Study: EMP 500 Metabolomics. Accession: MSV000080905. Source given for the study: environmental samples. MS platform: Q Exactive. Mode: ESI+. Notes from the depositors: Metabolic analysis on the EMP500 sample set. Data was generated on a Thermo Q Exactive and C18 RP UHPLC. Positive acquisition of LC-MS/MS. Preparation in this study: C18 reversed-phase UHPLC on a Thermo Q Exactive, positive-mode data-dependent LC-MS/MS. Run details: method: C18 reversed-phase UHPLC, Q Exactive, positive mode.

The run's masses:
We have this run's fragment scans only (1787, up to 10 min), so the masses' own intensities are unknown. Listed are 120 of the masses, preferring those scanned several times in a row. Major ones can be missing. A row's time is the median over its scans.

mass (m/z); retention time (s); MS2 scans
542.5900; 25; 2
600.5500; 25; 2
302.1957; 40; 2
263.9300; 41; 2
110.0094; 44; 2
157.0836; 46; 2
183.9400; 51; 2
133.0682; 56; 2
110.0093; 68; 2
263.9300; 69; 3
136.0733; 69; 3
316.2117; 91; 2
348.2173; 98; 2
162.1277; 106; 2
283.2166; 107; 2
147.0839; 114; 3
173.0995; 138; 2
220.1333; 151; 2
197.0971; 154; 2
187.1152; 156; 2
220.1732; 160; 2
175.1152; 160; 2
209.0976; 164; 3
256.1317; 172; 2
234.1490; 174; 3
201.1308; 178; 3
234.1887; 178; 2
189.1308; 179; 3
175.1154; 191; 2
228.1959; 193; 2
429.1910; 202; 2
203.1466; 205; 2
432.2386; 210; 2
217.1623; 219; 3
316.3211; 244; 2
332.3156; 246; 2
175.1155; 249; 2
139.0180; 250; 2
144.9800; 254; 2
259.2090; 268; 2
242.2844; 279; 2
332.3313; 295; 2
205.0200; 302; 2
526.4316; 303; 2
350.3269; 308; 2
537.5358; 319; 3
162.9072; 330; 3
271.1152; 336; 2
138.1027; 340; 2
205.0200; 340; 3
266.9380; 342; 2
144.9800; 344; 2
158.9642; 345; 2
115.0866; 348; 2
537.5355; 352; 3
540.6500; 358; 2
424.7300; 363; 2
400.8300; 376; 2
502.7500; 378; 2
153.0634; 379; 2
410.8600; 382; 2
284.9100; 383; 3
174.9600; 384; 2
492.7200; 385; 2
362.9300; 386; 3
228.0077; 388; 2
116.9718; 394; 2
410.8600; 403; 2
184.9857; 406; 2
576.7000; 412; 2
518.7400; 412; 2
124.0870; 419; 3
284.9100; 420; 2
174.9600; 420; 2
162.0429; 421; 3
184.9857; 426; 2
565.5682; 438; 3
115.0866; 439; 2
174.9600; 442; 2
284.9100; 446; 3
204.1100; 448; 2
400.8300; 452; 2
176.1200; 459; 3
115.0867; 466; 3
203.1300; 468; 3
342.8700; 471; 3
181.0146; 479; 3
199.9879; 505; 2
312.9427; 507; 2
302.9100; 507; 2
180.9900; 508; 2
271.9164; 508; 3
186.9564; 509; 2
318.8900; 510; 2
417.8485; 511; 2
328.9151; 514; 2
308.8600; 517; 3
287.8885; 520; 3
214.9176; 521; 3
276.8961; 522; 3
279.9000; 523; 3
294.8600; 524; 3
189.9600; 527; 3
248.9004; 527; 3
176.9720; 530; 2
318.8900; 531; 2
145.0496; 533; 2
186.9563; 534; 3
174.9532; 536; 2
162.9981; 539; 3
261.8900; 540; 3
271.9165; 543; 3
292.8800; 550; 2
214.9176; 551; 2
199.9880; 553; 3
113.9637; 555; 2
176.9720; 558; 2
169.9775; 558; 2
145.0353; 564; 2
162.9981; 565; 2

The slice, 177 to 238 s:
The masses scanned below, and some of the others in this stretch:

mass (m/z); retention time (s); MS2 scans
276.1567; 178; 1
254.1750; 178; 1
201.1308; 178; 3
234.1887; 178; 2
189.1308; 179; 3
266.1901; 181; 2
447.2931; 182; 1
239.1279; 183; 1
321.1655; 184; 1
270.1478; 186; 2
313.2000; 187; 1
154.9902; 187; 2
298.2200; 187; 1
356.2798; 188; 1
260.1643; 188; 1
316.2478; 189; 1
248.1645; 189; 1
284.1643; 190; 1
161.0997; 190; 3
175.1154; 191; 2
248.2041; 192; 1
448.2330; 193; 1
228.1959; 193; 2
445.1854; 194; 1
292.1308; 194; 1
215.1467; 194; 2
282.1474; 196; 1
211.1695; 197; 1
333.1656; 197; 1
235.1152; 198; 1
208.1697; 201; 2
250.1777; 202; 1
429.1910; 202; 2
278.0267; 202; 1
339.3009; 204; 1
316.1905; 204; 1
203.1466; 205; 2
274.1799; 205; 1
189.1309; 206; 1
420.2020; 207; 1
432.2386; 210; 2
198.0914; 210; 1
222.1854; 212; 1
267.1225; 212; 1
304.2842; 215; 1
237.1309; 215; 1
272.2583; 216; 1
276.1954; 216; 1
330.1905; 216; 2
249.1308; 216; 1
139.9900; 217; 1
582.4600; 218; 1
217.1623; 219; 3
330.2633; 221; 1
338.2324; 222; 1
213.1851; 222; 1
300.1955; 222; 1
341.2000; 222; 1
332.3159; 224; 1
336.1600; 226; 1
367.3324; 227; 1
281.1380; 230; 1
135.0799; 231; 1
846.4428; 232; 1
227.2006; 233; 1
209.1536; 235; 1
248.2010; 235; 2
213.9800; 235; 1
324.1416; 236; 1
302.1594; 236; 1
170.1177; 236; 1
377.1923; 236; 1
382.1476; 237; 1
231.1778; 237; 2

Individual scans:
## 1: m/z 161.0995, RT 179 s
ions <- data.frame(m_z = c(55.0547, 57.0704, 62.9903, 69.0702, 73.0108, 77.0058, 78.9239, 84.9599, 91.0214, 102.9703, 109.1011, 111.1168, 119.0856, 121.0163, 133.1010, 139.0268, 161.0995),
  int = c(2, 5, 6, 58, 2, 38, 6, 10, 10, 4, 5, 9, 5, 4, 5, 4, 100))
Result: Assigned product ions: 111.1168 C8H15+, 91.0214 C3H7OS+, 77.0058 C2H5OS+, 69.0702 C5H9+. C8H17OS+; most likely C8H16OS as [M+H]+. No structure assigned.
Possible structures for C8H16OS [M+H]+ (probability): 1-sulfinyloctane, CCCCCCCC=S=O (22%); 3-butyl-1-oxido-2,3,4,5-tetrahydrothiophen-1-ium, CCCCC1CC[S+]([O-])C1 (4%); 2,4,6-trimethylthiane 1-oxide, CC1CC(C)S(=O)C(C)C1 (4%); not listed (70%)

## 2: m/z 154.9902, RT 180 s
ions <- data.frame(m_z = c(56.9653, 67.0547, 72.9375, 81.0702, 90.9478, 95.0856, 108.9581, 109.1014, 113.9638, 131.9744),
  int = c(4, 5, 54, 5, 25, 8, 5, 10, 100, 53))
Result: Reads as inorganic or metal-containing ion.

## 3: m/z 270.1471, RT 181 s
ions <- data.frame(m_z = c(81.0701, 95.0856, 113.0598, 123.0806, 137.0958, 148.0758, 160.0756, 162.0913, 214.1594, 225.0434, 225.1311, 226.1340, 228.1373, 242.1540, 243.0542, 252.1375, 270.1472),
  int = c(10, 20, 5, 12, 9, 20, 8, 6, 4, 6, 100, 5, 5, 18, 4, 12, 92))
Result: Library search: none. Formula: undetermined. Mass differences fit H2O to 252.1375. Low-mass fragments fit 123.0806 C8H11O+, 95.0856 C7H11+, 81.0701 C6H9+.

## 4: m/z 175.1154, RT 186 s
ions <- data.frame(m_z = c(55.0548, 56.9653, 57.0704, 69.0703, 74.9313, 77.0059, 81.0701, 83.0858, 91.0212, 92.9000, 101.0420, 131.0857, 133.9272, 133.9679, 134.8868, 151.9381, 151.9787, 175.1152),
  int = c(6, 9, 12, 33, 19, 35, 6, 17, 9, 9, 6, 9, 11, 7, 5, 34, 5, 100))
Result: Peaks explained: 83.0858 C6H11+, 77.0059 C2H5OS+, 69.0703 C5H9+. Best ion formula, uncertain: C9H19OS+.

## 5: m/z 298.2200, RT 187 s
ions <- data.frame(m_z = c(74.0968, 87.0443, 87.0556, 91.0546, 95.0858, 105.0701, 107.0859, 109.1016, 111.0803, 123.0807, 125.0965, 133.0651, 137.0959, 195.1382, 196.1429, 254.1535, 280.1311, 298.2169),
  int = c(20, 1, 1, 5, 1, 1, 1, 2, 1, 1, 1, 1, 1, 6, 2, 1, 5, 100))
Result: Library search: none. Formula: undetermined. Low-mass fragments fit 125.0965 C8H13O+, 109.1016 C8H13+, 91.0546 C7H7+, 87.0443 C4H7O2+, 74.0968 C4H12N+.

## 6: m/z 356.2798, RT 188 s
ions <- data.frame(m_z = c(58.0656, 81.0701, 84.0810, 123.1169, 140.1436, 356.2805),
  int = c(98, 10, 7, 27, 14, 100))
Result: The ion is C20H38NO4+.

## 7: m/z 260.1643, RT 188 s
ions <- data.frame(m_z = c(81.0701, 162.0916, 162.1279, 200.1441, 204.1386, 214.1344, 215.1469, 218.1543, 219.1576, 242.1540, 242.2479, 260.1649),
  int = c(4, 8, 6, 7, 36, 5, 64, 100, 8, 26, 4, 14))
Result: Peaks explained: 242.1540 C16H20NO+, 218.1543 C14H20NO+, 204.1386 C13H18NO+, 162.0916 C10H12NO+. The ion is C16H22NO2+.

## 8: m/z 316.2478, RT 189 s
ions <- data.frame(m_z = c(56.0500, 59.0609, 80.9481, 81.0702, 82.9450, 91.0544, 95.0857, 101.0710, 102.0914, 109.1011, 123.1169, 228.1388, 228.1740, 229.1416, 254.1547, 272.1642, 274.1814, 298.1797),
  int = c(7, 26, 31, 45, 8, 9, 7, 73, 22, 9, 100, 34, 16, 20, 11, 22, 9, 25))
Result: Assigned product ions: 228.1740 C16H22N+, 123.1169 C9H15+, 81.0702 C6H9+. The ion is C17H34NO4+.

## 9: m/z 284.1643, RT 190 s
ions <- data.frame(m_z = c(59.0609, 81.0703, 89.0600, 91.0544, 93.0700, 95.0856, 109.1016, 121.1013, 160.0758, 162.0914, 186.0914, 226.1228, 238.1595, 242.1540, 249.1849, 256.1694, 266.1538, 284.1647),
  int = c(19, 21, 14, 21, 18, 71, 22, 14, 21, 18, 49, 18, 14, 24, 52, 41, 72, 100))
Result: The ion is C18H22NO2+.

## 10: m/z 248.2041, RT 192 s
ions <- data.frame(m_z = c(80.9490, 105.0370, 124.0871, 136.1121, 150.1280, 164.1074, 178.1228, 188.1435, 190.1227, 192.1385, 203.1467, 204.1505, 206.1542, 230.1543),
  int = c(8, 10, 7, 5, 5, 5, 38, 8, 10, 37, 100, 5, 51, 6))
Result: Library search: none. Formula: undetermined. Mass differences fit C2H7N to 203.1467.

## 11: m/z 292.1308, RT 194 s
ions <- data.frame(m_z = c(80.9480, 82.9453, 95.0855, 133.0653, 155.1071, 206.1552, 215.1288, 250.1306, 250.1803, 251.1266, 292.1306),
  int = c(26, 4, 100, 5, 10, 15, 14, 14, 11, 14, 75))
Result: The ion is C17H19NNaO2+. Another ion of the same compound would help confirm this.

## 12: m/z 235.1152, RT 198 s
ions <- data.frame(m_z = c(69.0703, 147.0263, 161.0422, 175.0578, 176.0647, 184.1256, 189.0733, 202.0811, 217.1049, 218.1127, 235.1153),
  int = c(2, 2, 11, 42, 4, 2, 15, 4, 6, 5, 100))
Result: The ion is C14H19OS+.

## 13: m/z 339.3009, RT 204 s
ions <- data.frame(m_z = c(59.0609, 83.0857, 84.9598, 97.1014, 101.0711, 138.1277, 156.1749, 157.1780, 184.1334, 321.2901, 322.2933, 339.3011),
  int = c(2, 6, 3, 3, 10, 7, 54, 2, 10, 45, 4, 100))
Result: The ion is C20H39N2O2+.

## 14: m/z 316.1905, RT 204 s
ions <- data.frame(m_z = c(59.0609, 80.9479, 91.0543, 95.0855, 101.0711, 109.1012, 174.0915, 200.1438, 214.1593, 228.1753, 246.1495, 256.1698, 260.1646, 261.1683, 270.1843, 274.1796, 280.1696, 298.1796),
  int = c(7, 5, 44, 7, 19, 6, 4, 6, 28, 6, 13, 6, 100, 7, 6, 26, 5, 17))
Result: C19H26NO3+; most likely C19H25NO3 as [M+H]+. No structure assigned.

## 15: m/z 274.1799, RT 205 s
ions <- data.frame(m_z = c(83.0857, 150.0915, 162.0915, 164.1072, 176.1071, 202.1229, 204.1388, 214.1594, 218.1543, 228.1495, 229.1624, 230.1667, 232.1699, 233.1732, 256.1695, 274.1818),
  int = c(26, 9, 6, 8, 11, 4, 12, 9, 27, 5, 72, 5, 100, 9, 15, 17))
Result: C17H24NO2+; most likely C17H23NO2 as [M+H]+. No structure assigned.

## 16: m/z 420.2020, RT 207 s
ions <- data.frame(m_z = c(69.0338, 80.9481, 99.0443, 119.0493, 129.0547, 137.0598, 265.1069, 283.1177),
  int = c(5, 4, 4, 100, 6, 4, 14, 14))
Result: Assigned product ions: 283.1177 C14H19O6+, 265.1069 C14H17O5+, 137.0598 C8H9O2+, 129.0547 C6H9O3+, 119.0493 C8H7O+, 69.0338 C4H5O+. C22H30NO7+; most likely C22H26O7 as [M+NH4]+. No structure assigned.

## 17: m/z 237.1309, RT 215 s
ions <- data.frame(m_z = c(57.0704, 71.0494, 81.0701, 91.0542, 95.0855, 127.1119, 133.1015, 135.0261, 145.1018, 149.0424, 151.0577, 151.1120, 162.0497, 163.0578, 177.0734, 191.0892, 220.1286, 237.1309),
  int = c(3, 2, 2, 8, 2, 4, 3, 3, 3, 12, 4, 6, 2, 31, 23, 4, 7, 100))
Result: The ion is C14H21OS+.

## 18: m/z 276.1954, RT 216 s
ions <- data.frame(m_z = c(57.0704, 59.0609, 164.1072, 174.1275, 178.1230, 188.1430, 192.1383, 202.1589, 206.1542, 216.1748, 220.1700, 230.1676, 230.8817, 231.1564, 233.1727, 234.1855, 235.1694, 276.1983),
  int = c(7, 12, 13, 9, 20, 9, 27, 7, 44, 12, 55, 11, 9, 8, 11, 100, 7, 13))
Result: Assigned product ions: 234.1855 C15H24NO+, 220.1700 C14H22NO+, 206.1542 C13H20NO+, 192.1383 C12H18NO+, 178.1230 C11H16NO+, 164.1072 C10H14NO+. The ion is C17H26NO2+.

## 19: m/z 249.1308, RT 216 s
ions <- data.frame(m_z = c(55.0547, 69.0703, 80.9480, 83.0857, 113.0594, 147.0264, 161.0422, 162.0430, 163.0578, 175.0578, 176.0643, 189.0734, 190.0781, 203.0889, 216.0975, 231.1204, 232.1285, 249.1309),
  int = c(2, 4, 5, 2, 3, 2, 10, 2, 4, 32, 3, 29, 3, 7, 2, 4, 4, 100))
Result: The ion is C15H21OS+.

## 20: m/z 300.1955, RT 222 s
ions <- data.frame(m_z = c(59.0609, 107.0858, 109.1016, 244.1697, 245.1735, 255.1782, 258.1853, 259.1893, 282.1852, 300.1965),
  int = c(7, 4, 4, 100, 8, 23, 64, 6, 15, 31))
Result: C19H26NO2+; most likely C19H25NO2 as [M+H]+. No structure assigned.

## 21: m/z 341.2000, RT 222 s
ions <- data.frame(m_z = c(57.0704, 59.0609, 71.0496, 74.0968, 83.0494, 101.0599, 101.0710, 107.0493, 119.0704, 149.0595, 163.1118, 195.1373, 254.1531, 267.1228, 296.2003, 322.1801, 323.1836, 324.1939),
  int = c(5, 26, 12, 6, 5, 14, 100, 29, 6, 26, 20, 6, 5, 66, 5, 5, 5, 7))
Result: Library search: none. Formula: undetermined. Low-mass fragments fit 107.0493 C7H7O+, 101.0710 C4H9N2O+, 101.0599 C5H9O2+, 71.0496 C4H7O+, 59.0609 C2H7N2+.

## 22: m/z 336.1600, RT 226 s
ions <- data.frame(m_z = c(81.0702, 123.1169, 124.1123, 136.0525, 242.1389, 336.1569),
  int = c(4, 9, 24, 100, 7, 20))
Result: Precursor ion composition C21H22NO3+; no structure assigned.

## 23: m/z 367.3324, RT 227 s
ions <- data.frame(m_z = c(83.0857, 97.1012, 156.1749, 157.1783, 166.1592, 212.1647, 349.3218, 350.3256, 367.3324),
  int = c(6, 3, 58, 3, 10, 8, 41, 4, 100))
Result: The ion is C22H43N2O2+.

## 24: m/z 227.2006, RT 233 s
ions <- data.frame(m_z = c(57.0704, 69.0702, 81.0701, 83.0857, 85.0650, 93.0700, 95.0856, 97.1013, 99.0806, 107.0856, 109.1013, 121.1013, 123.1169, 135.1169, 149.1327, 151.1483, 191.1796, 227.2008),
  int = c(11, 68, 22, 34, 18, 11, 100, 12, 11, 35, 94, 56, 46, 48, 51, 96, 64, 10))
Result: C14H27O2+; most likely C14H26O2 as [M+H]+. No structure assigned.

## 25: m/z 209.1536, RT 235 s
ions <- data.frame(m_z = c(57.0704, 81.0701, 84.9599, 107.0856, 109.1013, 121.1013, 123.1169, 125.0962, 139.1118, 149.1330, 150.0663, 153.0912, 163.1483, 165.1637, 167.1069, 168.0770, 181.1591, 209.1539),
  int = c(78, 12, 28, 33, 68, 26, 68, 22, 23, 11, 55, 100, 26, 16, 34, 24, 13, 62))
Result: Assigned ions: 153.0912 C9H13O2+, 109.1013 C8H13+, 57.0704 C4H9+. The ion is C13H21O2+.

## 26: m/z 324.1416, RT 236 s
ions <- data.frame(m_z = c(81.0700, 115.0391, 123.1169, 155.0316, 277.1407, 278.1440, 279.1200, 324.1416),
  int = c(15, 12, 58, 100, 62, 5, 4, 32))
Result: C14H23NNaO6+; most likely C14H23NO6 as [M+Na]+. No structure assigned.

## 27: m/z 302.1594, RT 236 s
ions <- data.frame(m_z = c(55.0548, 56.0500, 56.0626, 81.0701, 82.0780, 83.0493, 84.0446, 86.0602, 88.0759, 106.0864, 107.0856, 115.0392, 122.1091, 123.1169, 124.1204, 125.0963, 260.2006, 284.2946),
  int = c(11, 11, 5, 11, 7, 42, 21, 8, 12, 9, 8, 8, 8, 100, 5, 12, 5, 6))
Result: Elutes with scan 26, and the two masses fit one molecule, C14H23NO6, as [M+Na]+ there and [M+H]+ here. So this ion is probably C14H24NO6+.

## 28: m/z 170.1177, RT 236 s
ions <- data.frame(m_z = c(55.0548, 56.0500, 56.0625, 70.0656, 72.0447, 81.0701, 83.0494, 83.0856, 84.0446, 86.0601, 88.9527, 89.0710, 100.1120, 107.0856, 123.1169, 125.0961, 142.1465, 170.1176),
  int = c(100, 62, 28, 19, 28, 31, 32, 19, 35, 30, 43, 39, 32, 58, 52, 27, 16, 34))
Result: The ion is C9H16NO2+.

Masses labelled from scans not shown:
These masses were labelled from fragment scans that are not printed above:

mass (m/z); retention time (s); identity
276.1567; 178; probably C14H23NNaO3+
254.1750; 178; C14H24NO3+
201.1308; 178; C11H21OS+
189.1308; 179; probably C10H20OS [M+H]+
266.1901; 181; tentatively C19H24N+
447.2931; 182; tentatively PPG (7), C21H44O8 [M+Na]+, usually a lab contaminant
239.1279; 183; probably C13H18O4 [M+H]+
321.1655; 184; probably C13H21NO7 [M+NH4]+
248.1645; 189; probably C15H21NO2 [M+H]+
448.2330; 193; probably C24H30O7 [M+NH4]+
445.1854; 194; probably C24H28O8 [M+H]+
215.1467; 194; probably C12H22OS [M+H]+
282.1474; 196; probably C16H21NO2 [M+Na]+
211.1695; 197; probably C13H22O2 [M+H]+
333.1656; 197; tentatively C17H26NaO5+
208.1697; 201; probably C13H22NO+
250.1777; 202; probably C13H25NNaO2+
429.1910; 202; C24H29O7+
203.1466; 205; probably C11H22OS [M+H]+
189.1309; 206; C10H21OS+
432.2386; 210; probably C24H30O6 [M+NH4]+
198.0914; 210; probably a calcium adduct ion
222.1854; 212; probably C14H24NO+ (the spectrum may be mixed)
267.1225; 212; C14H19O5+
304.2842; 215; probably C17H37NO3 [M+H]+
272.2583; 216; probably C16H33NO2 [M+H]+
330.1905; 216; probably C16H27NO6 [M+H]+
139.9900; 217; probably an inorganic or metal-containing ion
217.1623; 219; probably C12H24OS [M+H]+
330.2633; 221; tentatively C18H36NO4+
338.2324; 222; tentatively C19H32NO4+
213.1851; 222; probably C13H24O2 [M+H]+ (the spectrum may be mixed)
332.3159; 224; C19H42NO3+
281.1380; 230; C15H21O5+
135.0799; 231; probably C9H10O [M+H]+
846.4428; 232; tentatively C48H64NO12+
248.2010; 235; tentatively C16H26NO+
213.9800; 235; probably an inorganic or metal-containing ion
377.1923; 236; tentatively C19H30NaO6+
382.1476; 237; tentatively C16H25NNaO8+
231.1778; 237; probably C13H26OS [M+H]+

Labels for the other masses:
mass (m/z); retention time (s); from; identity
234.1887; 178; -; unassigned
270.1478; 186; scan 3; unassigned
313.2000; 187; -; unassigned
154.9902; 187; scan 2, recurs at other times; probably an inorganic or metal-containing ion (perhaps background, or a peak's tail)
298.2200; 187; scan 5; unassigned
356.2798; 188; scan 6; C20H38NO4+
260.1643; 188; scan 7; C16H22NO2+
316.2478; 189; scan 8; probably C17H34NO4+
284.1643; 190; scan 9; C18H22NO2+
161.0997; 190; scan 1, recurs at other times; probably C8H16OS [M+H]+ (perhaps background, or a peak's tail)
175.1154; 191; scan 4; tentatively C9H19OS+
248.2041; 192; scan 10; unassigned
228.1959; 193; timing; probably [M+NH4]+ of the molecule that gives 211.1695 (C13H22O2)
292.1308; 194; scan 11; probably C17H19NNaO2+
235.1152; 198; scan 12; C14H19OS+
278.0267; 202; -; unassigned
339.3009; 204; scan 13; C20H39N2O2+
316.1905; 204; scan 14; probably C19H25NO3 [M+H]+
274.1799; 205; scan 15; probably C17H23NO2 [M+H]+
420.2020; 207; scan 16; probably C22H26O7 [M+NH4]+
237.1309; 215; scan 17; C14H21OS+
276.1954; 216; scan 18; C17H26NO2+
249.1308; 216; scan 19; C15H21OS+
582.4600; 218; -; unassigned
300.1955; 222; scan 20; probably C19H25NO2 [M+H]+
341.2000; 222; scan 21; unassigned
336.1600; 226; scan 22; C21H22NO3+
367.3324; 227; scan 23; C22H43N2O2+
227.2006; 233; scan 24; probably C14H26O2 [M+H]+
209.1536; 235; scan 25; C13H21O2+
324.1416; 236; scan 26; probably C14H23NO6 [M+Na]+
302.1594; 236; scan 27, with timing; probably [M+H]+ of the molecule that gives 324.1416 (C14H23NO6)
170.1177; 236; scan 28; C9H16NO2+

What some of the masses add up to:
- At 197 s, 2 masses probably come from one molecule, C13H22O2: 211.1695 [M+H]+ and 228.1959 [M+NH4]+.
- At 236 s, 2 masses probably come from one molecule, C14H23NO6: 324.1416 [M+Na]+ and 302.1594 [M+H]+.